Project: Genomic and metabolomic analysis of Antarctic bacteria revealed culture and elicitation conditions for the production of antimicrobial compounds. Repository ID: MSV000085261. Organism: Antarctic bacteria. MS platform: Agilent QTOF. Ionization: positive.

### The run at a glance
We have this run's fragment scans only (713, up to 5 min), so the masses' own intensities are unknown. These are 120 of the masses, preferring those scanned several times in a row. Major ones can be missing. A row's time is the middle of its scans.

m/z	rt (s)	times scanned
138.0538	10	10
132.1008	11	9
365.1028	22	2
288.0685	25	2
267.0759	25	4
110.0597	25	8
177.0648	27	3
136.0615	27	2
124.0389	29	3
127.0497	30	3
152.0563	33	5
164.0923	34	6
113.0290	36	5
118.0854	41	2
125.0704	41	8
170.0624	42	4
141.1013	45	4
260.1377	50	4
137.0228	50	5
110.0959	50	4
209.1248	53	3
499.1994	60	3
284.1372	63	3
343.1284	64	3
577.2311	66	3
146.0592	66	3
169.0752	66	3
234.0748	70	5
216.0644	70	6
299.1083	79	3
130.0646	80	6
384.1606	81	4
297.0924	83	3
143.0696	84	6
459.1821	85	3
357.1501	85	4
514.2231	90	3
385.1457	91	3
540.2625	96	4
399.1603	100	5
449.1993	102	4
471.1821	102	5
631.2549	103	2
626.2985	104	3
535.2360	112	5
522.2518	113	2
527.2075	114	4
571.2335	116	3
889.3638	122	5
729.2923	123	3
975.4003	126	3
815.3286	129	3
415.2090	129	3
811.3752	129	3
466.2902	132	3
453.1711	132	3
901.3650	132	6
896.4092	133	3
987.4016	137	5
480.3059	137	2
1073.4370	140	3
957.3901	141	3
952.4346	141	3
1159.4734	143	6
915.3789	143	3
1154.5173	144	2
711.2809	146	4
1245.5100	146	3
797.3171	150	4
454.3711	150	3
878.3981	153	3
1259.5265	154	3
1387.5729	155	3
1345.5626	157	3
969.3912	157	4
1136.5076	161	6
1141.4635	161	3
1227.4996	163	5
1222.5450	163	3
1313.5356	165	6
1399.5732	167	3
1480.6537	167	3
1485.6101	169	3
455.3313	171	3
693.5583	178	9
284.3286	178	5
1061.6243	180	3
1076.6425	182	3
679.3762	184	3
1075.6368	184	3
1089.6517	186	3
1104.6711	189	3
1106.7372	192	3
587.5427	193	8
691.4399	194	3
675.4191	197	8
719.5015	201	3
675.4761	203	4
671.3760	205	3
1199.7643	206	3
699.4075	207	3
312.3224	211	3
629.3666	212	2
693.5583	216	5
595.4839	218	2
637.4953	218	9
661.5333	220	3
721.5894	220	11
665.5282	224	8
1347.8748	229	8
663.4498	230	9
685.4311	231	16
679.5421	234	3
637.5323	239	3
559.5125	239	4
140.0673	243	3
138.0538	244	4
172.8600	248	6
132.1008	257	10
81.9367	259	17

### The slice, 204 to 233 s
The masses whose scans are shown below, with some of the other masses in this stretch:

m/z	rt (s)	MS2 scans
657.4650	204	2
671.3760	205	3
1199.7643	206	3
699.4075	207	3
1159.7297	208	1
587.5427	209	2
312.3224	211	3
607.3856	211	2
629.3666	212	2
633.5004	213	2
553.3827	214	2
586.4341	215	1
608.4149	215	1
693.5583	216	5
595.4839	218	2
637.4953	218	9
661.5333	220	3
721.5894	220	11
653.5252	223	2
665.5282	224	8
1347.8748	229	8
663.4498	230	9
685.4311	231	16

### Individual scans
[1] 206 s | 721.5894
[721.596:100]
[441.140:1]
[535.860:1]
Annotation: Ion formula probably C51H77O2+. A better scan would help confirm this.

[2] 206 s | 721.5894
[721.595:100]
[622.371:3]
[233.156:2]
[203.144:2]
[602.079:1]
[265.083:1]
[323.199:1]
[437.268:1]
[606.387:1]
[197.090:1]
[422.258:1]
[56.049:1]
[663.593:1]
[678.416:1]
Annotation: Ion formula probably C51H77O2+. A better scan would help confirm this.

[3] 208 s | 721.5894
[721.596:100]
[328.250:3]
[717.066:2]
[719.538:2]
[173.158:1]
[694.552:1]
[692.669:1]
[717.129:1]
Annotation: Ion formula probably C51H77O2+. A better scan would help confirm this.

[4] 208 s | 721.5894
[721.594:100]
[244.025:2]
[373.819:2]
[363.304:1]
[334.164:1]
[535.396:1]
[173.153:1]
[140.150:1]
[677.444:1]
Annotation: Ion formula probably C51H77O2+. A better scan would help confirm this.

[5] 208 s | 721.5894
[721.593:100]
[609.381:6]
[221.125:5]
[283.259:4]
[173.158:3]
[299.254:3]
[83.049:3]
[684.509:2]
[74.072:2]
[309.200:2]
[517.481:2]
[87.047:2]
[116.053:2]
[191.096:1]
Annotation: Ion formula probably C51H77O2+. A better scan would help confirm this.

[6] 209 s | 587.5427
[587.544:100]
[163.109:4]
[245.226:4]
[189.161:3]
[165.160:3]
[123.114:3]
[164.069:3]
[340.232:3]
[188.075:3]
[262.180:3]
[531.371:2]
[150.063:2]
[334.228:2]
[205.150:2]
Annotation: Ion formula probably C36H72N2NaO2+. This ion alone may not settle the call.

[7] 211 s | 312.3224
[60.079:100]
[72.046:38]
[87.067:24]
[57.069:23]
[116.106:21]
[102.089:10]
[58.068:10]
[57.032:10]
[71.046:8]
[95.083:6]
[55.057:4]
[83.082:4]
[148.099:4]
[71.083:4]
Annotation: Composition C20H42NO+; not identified further. A better scan would help confirm this. Some main peaks are unassigned, so the spectrum may be mixed.

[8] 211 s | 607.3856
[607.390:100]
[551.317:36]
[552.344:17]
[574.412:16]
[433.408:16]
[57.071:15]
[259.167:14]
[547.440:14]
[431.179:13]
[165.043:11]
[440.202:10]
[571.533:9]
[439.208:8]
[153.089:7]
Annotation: Ion formula probably C38H56O4P+. A better scan would help confirm this.

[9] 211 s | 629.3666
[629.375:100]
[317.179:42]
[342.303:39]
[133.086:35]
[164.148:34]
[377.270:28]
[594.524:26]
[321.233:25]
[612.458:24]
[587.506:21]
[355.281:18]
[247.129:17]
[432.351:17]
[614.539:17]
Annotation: Ion formula probably C38H55NaO4P+. This ion alone may not settle the call.

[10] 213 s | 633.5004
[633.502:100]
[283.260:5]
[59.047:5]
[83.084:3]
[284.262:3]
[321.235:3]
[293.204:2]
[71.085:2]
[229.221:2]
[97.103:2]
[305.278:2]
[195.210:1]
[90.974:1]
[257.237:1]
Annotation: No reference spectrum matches. No confident formula. Low-mass fragments fit 83.084 C6H11+, 71.085 C5H11+.

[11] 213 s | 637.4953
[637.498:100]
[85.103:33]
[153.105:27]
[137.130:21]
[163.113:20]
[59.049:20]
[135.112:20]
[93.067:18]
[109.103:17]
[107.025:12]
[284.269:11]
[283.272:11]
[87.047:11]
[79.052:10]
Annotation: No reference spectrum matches. No confident formula. Low-mass fragments fit 59.049 C3H7O+.

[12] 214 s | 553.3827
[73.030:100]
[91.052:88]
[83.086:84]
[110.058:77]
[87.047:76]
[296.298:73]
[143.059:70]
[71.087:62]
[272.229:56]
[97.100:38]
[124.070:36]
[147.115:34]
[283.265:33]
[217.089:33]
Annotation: Ion formula probably C33H54NaO5+. A better scan would help confirm this. Some main peaks are unassigned, so the spectrum may be mixed.

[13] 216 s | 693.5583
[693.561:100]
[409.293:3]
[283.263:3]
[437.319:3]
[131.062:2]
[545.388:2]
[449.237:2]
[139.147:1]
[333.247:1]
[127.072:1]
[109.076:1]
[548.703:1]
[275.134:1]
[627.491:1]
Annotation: Ion formula probably C40H78NaO7+. A better scan would help confirm this.

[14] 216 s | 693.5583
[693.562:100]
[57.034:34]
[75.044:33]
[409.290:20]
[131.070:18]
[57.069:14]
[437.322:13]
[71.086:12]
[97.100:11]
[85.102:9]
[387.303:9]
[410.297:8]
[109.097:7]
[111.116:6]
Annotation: Ion C40H78NaO7+, likely [M+Na]+ of C40H78O7; structure open.
Fragment ions:
693.562 precursor
437.322 C24H46NaO5+
409.290 C22H42NaO5+
131.070 C6H11O3+
111.116 C8H15+
97.100 C7H13+
85.102 C6H13+
75.044 C3H7O2+
71.086 C5H11+
57.069 C4H9+
57.034 C3H5O+

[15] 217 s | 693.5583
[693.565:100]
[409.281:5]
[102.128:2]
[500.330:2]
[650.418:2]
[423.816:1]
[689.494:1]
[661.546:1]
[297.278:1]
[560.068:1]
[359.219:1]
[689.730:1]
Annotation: Ion formula probably C40H78NaO7+. A better scan would help confirm this.

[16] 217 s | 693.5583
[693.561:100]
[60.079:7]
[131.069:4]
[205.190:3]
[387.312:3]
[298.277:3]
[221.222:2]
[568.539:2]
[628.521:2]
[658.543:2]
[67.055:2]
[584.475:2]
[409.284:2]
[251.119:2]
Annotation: Ion C40H78NaO7+, likely [M+Na]+ of C40H78O7; structure open. A better scan would help confirm this.
Fragment ions:
693.561 precursor
387.312 C22H43O5+
131.069 C6H11O3+
67.055 C5H7+

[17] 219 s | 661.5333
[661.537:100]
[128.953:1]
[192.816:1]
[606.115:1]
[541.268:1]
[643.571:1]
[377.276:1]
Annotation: Ion formula probably C39H74NaO6+. A better scan would help confirm this.

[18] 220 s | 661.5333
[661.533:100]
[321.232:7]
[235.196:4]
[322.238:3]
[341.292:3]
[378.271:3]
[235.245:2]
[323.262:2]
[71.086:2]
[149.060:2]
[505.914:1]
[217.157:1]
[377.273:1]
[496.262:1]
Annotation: Ion formula probably C39H74NaO6+. A better scan would help confirm this.

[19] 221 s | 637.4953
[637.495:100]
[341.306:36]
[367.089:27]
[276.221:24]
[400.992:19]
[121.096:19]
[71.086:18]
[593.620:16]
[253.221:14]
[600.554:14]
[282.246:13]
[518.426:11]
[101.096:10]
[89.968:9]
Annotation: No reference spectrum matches. No confident formula. Low-mass fragments fit 121.096 C4H13N2O2+, 71.086 C5H11+.

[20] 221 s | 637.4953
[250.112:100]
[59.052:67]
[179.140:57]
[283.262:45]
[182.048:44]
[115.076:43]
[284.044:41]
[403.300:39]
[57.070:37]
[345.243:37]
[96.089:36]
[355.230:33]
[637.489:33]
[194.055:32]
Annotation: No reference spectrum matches. No confident formula. Low-mass fragments fit 115.076 C6H11O2+, 57.070 C4H9+.

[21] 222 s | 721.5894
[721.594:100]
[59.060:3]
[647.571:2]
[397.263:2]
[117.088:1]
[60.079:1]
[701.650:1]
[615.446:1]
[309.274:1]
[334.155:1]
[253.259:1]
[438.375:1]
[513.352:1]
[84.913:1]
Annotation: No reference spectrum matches. No confident formula. Low-mass fragments fit 60.079 C3H10N+, 59.060 C2H7N2+.

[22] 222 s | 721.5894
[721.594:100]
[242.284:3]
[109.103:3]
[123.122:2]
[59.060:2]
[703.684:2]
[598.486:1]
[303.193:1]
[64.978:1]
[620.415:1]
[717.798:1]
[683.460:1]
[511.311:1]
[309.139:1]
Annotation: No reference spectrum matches. No confident formula. Low-mass fragments fit 59.060 C2H7N2+.

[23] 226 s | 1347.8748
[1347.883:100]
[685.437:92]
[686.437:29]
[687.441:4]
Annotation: Composition C84H126NaO8P2+; not identified further. This ion alone may not settle the call. Some main peaks are unassigned, so the spectrum may be mixed.

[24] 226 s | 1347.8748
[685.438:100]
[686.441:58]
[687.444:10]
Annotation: Composition C84H126NaO8P2+; not identified further. This ion alone may not settle the call. Some main peaks are unassigned, so the spectrum may be mixed.

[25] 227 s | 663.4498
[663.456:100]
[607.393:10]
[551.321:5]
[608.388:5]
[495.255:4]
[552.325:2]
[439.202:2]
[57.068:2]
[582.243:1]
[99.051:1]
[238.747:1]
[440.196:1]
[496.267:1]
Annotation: Ion C42H64O4P+, likely [M+H]+ of C42H63O4P; structure open. A better scan would help confirm this.
Fragment ions:
663.456 precursor
607.393 C38H56O4P+
551.321 C34H48O4P+
439.202 C26H32O4P+
57.068 C4H9+
Chance of each structure for C42H63O4P [M+H]+:
Tris(2,4-di-tert-butylphenyl)phosphate, CC(C)(C)c1ccc(OP(=O)(Oc2ccc(C(C)(C)C)cc2C(C)(C)C)Oc2ccc(C(C)(C)C)cc2C(C)(C)C)c(C(C)(C)C)c1 (0.42)
tris(2,5-ditert-butylphenyl) phosphate, CC(C)(C)c1ccc(C(C)(C)C)c(OP(=O)(Oc2cc(C(C)(C)C)ccc2C(C)(C)C)Oc2cc(C(C)(C)C)ccc2C(C)(C)C)c1 (0.03)
something else (0.55)

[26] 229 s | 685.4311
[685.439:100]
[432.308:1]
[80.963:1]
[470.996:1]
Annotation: Comes out with scan 25, and together they fit one molecule, C42H63O4P, as [M+H]+ there and [M+Na]+ here. That would make the ion C42H63NaO4P+.

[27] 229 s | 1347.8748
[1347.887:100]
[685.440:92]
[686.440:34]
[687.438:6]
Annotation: Elutes with scan 25, and together they fit one molecule, C42H63O4P, as [M+H]+ there and [2M+Na]+ here. The ion is then C84H126NaO8P2+.

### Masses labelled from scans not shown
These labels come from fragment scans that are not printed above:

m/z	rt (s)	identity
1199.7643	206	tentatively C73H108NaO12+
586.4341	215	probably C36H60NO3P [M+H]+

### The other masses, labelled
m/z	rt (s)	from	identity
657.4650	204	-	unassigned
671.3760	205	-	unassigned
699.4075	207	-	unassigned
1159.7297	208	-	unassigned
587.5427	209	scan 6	tentatively C36H72N2NaO2+
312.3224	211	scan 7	probably C20H42NO+ (the spectrum may be mixed)
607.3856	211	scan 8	tentatively C38H56O4P+
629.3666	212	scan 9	tentatively C38H55NaO4P+
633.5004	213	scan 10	unassigned
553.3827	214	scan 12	tentatively C33H54NaO5+ (the spectrum may be mixed)
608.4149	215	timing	probably [M+Na]+ of the molecule that gives 586.4341 (C36H60NO3P)
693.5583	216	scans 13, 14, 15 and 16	probably C40H78O7 [M+Na]+
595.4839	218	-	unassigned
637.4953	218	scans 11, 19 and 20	unassigned
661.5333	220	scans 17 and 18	tentatively C39H74NaO6+
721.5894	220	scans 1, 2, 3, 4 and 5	tentatively C51H77O2+
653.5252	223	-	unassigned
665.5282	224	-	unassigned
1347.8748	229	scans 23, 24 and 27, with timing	probably [2M+Na]+ of the molecule that gives 663.4498 (C42H63O4P)
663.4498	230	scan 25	probably C42H63O4P [M+H]+
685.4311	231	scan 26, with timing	probably [M+Na]+ of the molecule that gives 663.4498 (C42H63O4P)

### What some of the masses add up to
- At 215 s, 2 masses probably come from one molecule, C36H60NO3P: 586.4341 [M+H]+ and 608.4149 [M+Na]+.
- At 230 s, 3 masses probably come from one molecule, C42H63O4P: 663.4498 [M+H]+, 685.4311 [M+Na]+ and 1347.8748 [2M+Na]+.